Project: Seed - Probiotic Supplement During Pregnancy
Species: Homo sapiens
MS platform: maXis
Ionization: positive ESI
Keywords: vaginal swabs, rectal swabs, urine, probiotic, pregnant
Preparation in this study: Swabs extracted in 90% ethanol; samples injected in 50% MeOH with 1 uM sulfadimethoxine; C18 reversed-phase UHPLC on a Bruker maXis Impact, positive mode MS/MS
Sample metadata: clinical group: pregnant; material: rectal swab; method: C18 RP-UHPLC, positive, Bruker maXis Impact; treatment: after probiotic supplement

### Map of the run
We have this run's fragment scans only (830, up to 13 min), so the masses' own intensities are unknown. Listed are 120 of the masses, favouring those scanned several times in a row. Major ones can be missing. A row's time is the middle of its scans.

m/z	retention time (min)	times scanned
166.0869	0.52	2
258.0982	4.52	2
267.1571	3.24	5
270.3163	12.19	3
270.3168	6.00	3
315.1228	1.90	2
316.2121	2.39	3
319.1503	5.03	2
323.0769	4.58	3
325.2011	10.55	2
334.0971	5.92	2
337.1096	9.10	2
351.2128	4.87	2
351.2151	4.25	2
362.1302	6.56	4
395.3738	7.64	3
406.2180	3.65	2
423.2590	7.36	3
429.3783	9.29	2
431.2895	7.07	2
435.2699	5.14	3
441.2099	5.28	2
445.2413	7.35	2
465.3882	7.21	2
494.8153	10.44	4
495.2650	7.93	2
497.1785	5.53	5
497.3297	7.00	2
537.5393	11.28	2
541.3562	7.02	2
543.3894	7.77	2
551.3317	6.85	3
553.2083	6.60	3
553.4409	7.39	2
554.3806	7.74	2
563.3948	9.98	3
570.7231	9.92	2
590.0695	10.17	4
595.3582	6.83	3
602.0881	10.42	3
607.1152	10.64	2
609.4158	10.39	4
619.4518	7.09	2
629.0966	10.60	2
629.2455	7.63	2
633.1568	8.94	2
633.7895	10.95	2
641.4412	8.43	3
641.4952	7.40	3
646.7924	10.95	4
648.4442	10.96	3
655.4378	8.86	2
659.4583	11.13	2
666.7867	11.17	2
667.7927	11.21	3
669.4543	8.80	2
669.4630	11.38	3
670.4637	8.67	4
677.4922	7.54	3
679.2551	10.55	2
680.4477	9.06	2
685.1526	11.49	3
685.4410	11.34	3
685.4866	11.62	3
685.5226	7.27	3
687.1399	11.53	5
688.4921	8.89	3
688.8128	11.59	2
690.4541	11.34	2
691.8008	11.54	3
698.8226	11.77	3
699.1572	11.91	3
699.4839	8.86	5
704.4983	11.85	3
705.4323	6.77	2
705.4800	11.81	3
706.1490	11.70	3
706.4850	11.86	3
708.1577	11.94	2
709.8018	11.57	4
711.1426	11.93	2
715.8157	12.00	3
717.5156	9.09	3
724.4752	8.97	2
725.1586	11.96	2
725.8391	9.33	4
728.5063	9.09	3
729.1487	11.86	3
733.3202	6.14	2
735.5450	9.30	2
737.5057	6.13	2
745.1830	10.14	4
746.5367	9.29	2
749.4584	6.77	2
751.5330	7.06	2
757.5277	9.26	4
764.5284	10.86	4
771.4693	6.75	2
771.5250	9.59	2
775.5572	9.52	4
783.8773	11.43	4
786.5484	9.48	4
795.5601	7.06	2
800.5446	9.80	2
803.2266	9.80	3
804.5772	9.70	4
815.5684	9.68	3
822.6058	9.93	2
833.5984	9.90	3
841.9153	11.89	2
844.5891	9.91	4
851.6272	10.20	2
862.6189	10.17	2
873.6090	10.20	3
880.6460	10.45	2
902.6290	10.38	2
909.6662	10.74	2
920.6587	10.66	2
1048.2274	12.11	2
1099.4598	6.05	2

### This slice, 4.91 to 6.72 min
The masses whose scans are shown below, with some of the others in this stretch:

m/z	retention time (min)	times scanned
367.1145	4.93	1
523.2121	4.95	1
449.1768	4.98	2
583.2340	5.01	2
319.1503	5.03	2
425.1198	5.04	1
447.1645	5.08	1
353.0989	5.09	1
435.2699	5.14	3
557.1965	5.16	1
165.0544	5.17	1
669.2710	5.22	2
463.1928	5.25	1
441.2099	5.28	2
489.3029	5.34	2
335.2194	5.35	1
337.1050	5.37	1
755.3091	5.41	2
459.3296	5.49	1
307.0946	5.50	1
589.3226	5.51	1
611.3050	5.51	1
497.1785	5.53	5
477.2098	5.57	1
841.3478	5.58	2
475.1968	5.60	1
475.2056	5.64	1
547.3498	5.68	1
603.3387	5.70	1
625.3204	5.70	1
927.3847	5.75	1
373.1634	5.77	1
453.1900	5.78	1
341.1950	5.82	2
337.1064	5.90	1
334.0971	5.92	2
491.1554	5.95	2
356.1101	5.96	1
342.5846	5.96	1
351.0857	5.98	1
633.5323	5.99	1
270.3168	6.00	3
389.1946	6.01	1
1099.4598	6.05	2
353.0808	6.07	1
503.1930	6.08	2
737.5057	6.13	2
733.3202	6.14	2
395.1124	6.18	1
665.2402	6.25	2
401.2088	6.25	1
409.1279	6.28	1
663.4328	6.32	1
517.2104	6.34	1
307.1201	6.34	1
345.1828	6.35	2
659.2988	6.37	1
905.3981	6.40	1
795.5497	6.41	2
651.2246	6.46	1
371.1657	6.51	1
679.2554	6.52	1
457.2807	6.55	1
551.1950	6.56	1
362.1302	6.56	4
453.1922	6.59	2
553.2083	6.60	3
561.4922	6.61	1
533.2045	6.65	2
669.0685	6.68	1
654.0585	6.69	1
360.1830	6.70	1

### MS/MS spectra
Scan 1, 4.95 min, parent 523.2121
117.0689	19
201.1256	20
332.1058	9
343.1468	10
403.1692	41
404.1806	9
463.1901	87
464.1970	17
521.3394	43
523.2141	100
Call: C24H36NaO11+; most likely C24H36O11 as [M+Na]+. No structure assigned. Estimated probability 0.88.
Peak formulas, by exact mass: 403.1692: C20H28NaO7+; 463.1901: C22H32NaO9+ (C2H4O2 lost); 523.2141: precursor

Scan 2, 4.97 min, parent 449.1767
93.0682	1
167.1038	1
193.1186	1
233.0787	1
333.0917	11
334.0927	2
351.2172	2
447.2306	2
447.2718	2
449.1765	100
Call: Best ion formula, uncertain: C21H30NaO9+. This scan alone may not settle the call. Estimated probability 0.70.
Peak formulas, by exact mass: 167.1038: C8H16NaO2+; 193.1186: C10H18NaO2+; 333.0917: C15H18NaO7+; 449.1765: precursor

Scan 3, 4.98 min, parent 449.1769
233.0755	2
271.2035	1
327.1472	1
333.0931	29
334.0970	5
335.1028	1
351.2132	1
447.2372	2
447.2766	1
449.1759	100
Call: Best ion formula, uncertain: C21H30NaO9+. This scan alone may not settle the call. Estimated probability 0.72.
Peak formulas, by exact mass: 333.0931: C15H18NaO7+; 449.1759: precursor

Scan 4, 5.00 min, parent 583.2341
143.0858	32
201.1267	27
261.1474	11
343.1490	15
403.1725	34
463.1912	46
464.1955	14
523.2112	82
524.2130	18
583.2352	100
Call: C26H40NaO13+; most likely C26H40O13 as [M+Na]+. No structure assigned. Estimated probability 0.73.
Peak formulas, by exact mass: 143.0858: C11H11+; 343.1490: C18H24NaO5+; 403.1725: C20H28NaO7+; 463.1912: C22H32NaO9+; 523.2112: C24H36NaO11+ (C2H4O2 lost); 583.2352: precursor

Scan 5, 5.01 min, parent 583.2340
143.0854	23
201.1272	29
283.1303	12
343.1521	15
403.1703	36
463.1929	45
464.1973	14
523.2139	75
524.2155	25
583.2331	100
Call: Best ion formula, uncertain: C26H40NaO13+. Estimated probability 0.58.
Peak formulas, by exact mass: 143.0854: C11H11+; 343.1521: C18H24NaO5+; 403.1703: C20H28NaO7+; 523.2139: C24H36NaO11+ (C2H4O2 lost); 583.2331: precursor

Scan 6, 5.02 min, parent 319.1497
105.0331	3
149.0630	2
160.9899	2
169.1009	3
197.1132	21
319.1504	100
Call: Best ion formula, uncertain: C16H24NaO5+. This scan alone may not settle the call. Estimated probability 0.88.
Peak formulas, by exact mass: 197.1132: C9H18NaO3+; 319.1504: precursor

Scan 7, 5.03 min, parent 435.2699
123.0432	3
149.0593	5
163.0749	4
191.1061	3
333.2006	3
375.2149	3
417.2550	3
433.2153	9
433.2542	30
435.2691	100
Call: Tentative formulas, best first: C24H39N2O3S+, score 0.11.

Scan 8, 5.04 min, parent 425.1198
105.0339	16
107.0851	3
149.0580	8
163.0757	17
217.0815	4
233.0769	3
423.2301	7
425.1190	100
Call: Tentative formulas, best first: C18H21N2O10+, score 0.20.

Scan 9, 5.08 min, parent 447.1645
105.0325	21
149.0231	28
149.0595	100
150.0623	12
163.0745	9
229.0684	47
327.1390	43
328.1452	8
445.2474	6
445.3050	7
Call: Best ion formula, uncertain: C23H27O9+. Estimated probability 0.90. Likely class: Benzene and substituted derivatives.
Chance of each structure for C23H26O9 [M+H]+: O=C(OCCOCCOCCOCCOC(=O)c1ccccc1C(=O)O)c1ccccc1 (in silico): 0.13; O=C(OCCOCCOC(=O)c1ccccc1C(=O)OCCOCCO)c1ccccc1 (in silico): 0.06; something else: 0.81
Peak formulas, by exact mass: 105.0325: C7H5O+; 149.0231: C8H5O3+; 149.0595: C9H9O2+; 163.0745: C10H11O2+; 229.0684: C10H13O6+

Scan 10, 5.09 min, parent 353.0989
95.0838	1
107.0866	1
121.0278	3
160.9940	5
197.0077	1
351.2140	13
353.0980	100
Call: Best ion formula, uncertain: C18H18NaO6+. This scan alone may not settle the call.

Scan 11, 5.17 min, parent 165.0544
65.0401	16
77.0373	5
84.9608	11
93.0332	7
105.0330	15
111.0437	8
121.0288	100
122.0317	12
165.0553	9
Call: Best ion formula, uncertain: C9H9O3+. This scan alone may not settle the call. Estimated probability 0.82.
Peak formulas, by exact mass: 65.0401: C5H5+; 77.0373: C6H5+ (C3H4O3 lost); 93.0332: C6H5O+ (C3H4O2 lost); 105.0330: C7H5O+ (C2H4O2 lost); 111.0437: C6H7O2+ (C3H2O lost); 121.0288: C7H5O2+ (C2H4O lost); 165.0553: precursor

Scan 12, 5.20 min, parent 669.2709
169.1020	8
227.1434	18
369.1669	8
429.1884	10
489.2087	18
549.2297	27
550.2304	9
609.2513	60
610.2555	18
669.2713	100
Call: C30H46NaO15+; most likely C30H46O15 as [M+Na]+. No structure assigned. This scan alone may not settle the call. Estimated probability 0.71.
Peak formulas, by exact mass: 169.1020: C13H13+; 369.1669: C20H26NaO5+; 429.1884: C22H30NaO7+; 489.2087: C24H34NaO9+; 609.2513: C28H42NaO13+ (C2H4O2 lost); 669.2713: precursor

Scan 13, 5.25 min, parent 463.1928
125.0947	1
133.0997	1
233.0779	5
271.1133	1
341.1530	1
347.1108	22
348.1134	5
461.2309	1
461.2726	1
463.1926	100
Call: C22H32NaO9+; most likely C22H32O9 as [M+Na]+. No structure assigned. Estimated probability 0.88.
Peak formulas, by exact mass: 233.0779: C11H14NaO4+; 271.1133: C11H20NaO6+; 347.1108: C16H20NaO7+; 463.1926: precursor

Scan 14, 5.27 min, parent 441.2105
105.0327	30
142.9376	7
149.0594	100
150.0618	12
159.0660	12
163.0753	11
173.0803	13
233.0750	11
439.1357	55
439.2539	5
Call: Elutes with scan 13, and together they fit one molecule, C22H32O9, as [M+Na]+ there and [M+H]+ here. The ion is then C22H33O9+.
Peak formulas, by exact mass: 105.0327: C7H5O+; 149.0594: C9H9O2+; 159.0660: C7H11O4+; 163.0753: C10H11O2+; 173.0803: C8H13O4+

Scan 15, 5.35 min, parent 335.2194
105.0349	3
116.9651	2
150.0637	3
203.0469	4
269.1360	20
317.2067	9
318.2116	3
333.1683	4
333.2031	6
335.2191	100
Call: Best ion formula, uncertain: C20H31O4+. This scan alone may not settle the call.

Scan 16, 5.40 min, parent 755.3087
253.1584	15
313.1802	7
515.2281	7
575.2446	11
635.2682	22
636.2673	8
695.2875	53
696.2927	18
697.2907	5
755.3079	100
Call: Precursor loses C2H4O2 to 695.2875, C6H12O6 to 575.2446. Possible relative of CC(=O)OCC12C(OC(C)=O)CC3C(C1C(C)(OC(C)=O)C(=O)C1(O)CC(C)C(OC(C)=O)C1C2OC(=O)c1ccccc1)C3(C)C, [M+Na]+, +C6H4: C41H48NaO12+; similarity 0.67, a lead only.

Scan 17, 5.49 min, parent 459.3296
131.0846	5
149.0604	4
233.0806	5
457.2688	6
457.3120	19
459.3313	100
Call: Tentative formulas, best first: C25H47O7+, score 0.16.

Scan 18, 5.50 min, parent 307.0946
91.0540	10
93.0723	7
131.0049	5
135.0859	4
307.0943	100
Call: Best ion formula, uncertain: C17H16NaO4+.

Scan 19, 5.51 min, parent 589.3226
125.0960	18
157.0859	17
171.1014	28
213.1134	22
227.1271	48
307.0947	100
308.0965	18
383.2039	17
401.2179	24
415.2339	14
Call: Best ion formula, uncertain: C29H49O12+.
Peak formulas, by exact mass: 125.0960: C8H13O+; 157.0859: C8H13O3+; 171.1014: C9H15O3+; 213.1134: C11H17O4+; 227.1271: C12H19O4+; 307.0947: C19H15O4+; 383.2039: C20H31O7+; 401.2179: C20H33O8+; 415.2339: C21H35O8+

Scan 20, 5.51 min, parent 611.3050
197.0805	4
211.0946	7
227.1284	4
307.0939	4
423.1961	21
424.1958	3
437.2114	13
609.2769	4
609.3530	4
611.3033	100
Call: Best ion formula, uncertain: C29H48NaO12+.
Peak formulas, by exact mass: 423.1961: C20H32NaO8+; 437.2114: C21H34NaO8+; 611.3033: precursor

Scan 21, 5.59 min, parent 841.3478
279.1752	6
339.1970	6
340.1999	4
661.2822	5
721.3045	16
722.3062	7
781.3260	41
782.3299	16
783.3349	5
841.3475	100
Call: Precursor loses C2H4O2 to 781.3260, C6H12O6 to 661.2822.

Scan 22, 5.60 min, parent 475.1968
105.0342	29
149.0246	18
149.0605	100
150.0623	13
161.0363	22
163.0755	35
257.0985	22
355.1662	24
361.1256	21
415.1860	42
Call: C25H31O9+; most likely C25H30O9 as [M+H]+. No structure assigned. Another ion of the same compound would help confirm this. Estimated probability 0.84.
Peak formulas, by exact mass: 105.0342: C7H5O+; 149.0246: C8H5O3+; 149.0605: C9H9O2+; 163.0755: C10H11O2+; 257.0985: C19H13O+; 361.1256: C19H21O7+

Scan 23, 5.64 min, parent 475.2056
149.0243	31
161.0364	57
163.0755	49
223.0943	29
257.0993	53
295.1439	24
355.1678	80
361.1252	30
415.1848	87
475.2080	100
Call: Precursor loses C2H4O2 to 415.1848. Tentative formulas, best first: C29H32O4P+, score 0.64. The first would be C29H31O4P as [M+H]+. If C29H32O4P+: fragments: 295.1439 C16H24O3P+, 257.0993 C19H13O+, 161.0364 C6H10O3P+.

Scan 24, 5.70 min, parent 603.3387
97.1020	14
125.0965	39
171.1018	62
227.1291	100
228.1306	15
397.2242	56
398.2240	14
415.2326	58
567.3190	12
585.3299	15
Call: Best ion formula, uncertain: C30H51O12+.
Peak formulas, by exact mass: 97.1020: C7H13+; 125.0965: C8H13O+; 171.1018: C9H15O3+; 227.1291: C12H19O4+; 397.2242: C21H33O7+; 415.2326: C21H35O8+; 567.3190: C30H47O10+ (2 H2O lost); 585.3299: C30H49O11+ (H2O lost)

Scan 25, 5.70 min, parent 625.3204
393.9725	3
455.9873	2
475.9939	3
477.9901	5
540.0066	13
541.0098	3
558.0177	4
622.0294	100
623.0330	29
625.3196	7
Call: Best ion formula, uncertain: C30H50NaO12+. Another ion of the same compound would help confirm this. Some main peaks are unassigned, so the spectrum may be mixed.

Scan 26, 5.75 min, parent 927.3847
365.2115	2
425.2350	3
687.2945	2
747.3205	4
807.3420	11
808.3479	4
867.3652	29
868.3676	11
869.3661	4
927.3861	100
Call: Precursor loses C2H4O2 to 867.3652, C6H12O6 to 747.3205.

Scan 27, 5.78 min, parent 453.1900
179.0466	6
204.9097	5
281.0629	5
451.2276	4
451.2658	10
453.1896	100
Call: Ion formula C24H30NaO7+; adduct and structure open. Another ion of the same compound would help confirm this.

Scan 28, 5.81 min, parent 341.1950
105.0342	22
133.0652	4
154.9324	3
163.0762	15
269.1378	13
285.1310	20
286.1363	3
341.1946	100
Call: Precursor loses C4H8 to 285.1310. Tentative formulas, best first: C18H29O6+, score 0.56. If C18H29O6+: fragment formulas: 285.1310 C14H21O6+, 269.1378 C14H21O5+, 163.0762 C10H11O2+, 133.0652 C9H9O+, 105.0342 C7H5O+.

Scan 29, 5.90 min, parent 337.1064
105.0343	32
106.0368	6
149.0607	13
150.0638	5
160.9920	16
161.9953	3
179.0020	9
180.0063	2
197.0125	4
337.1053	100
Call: [M+Na]+ of C18H18O5, probably Diethylene glycol dibenzoate, O=C(OCCOCCOC(=O)c1ccccc1)c1ccccc1. Estimated probability 0.86.
Chance of each structure for C18H18O5 [M+Na]+: Diethylene glycol dibenzoate, O=C(OCCOCCOC(=O)c1ccccc1)c1ccccc1: 0.86; something else: 0.14
Peak formulas, by exact mass: 105.0343: C7H5O+ benzoyl; 149.0607: C9H9O2+; 337.1053: precursor

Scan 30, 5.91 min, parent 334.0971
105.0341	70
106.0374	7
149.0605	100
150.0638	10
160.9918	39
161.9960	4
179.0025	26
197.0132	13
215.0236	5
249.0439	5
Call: No annotation.

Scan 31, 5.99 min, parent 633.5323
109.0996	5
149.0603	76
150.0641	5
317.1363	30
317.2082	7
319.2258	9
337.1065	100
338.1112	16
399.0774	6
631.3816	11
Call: Best ion formula, uncertain: C36H73O8+. This scan alone may not settle the call.

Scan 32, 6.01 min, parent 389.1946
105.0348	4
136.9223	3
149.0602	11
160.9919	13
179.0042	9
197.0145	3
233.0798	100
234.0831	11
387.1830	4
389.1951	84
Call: C20H30NaO6+; most likely C20H30O6 as [M+Na]+. No structure assigned. Estimated probability 0.72.
Peak formulas, by exact mass: 149.0602: C9H9O2+; 389.1951: precursor

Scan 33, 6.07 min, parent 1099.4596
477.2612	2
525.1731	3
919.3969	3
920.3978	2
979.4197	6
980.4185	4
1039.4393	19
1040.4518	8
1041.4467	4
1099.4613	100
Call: Precursor loses C2H4O2 to 1039.4393, C6H12O6 to 919.3969.

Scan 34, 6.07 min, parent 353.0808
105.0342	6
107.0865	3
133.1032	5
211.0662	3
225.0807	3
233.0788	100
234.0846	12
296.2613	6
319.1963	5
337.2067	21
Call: [M+K]+ of C18H18O5, probably Diethylene glycol dibenzoate, O=C(OCCOCCOC(=O)c1ccccc1)c1ccccc1. This scan alone may not settle the call. Estimated probability 0.77.
Chance of each structure for C18H18O5 [M+K]+: Diethylene glycol dibenzoate, O=C(OCCOCCOC(=O)c1ccccc1)c1ccccc1: 0.77; something else: 0.23
Peak formulas, by exact mass: 105.0342: C7H5O+ benzoyl; 133.1032: C10H13+; 233.0788: C13H13O4+

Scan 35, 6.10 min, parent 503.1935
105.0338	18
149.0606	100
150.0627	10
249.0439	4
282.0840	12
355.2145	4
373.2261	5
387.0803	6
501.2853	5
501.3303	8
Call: C26H31O10+; most likely C26H30O10 as [M+H]+. No structure assigned. Estimated probability 0.76.
Chance of each structure for C26H30O10 [M+H]+: O=C(CCC(=O)OCCOCCOC(=O)c1ccccc1)OCCOCCOC(=O)c1ccccc1 (in silico): 0.15; something else: 0.85
Peak formulas, by exact mass: 105.0338: C7H5O+; 149.0606: C9H9O2+

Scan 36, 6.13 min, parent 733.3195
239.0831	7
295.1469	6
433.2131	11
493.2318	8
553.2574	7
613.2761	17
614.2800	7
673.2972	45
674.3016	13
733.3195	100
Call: Best ion formula, uncertain: C39H50NaO12+. Estimated probability 0.59.
Peak formulas, by exact mass: 433.2131: C29H30NaO2+; 553.2574: C33H38NaO6+; 673.2972: C37H46NaO10+ (C2H4O2 lost); 733.3195: precursor

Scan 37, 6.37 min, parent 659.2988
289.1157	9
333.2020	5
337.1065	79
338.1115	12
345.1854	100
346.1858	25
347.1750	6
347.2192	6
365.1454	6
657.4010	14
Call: Tentative formulas, best first: C35H48O10P+, score 0.08.

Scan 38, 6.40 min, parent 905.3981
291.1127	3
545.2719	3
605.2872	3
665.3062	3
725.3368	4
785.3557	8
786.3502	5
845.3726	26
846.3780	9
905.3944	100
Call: Precursor loses C2H4O2 to 845.3726, C6H12O6 to 725.3368.

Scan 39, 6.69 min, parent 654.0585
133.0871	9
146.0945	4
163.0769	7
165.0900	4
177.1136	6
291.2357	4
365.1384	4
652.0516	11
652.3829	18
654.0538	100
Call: No confident match or formula.

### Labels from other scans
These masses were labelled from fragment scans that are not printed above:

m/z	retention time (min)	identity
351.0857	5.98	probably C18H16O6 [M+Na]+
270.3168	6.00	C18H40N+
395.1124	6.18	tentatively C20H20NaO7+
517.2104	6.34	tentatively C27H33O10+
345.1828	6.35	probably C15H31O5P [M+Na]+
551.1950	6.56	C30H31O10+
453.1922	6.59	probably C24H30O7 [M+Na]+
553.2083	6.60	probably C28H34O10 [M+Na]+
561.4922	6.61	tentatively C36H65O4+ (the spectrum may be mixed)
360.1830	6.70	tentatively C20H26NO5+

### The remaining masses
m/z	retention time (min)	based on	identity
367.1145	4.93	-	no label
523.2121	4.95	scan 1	probably C24H36O11 [M+Na]+
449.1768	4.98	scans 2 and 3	tentatively C21H30NaO9+
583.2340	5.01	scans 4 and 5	probably C26H40O13 [M+Na]+
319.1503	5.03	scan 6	tentatively C16H24NaO5+
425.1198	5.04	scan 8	no label
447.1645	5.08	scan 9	tentatively C23H27O9+
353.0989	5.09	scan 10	tentatively C18H18NaO6+
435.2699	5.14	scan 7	no label
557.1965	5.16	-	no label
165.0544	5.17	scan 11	tentatively C9H9O3+
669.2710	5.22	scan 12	probably C30H46O15 [M+Na]+
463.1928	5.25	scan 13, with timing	probably [M+Na]+ of the molecule that gives 441.2099 (C22H32O9)
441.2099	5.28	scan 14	probably C22H32O9 [M+H]+
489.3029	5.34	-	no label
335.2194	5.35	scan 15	tentatively C20H31O4+
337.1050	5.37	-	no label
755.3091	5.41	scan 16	no label
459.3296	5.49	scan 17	no label
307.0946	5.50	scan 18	tentatively C17H16NaO4+
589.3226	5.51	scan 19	tentatively C29H49O12+
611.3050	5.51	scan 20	tentatively C29H48NaO12+
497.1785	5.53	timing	probably [M+Na]+ of the molecule that gives 475.1968 (C25H30O9)
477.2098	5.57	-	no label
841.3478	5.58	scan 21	no label
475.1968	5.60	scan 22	probably C25H30O9 [M+H]+
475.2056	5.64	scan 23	no label
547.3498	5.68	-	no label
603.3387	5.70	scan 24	tentatively C30H51O12+
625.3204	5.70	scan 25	tentatively C30H50NaO12+ (the spectrum may be mixed)
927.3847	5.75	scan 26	no label
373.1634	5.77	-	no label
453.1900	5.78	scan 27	probably C24H30NaO7+
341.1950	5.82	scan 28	no label
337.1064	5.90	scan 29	likely Diethylene glycol dibenzoate, C18H18O5 [M+Na]+, usually a lab contaminant
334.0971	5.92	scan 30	no label
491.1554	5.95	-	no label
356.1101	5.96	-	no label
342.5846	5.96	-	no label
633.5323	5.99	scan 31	tentatively C36H73O8+
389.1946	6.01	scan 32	probably C20H30O6 [M+Na]+
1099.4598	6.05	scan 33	no label
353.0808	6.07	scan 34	likely Diethylene glycol dibenzoate, C18H18O5 [M+K]+, usually a lab contaminant
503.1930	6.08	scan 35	probably C26H30O10 [M+H]+
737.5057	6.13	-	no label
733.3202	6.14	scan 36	tentatively C39H50NaO12+
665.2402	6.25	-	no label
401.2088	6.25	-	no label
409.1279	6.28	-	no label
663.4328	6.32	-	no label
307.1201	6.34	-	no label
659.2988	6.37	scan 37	no label
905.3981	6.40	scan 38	no label
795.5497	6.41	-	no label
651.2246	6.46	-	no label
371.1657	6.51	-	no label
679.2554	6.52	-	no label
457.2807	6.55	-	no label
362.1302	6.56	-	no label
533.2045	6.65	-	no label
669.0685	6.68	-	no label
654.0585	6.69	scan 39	no label

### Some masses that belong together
- At 5.28 min, 2 masses probably come from one molecule, C22H32O9: 441.2099 [M+H]+ and 463.1928 [M+Na]+.
- At 5.60 min, 2 masses probably come from one molecule, C25H30O9: 475.1968 [M+H]+ and 497.1785 [M+Na]+.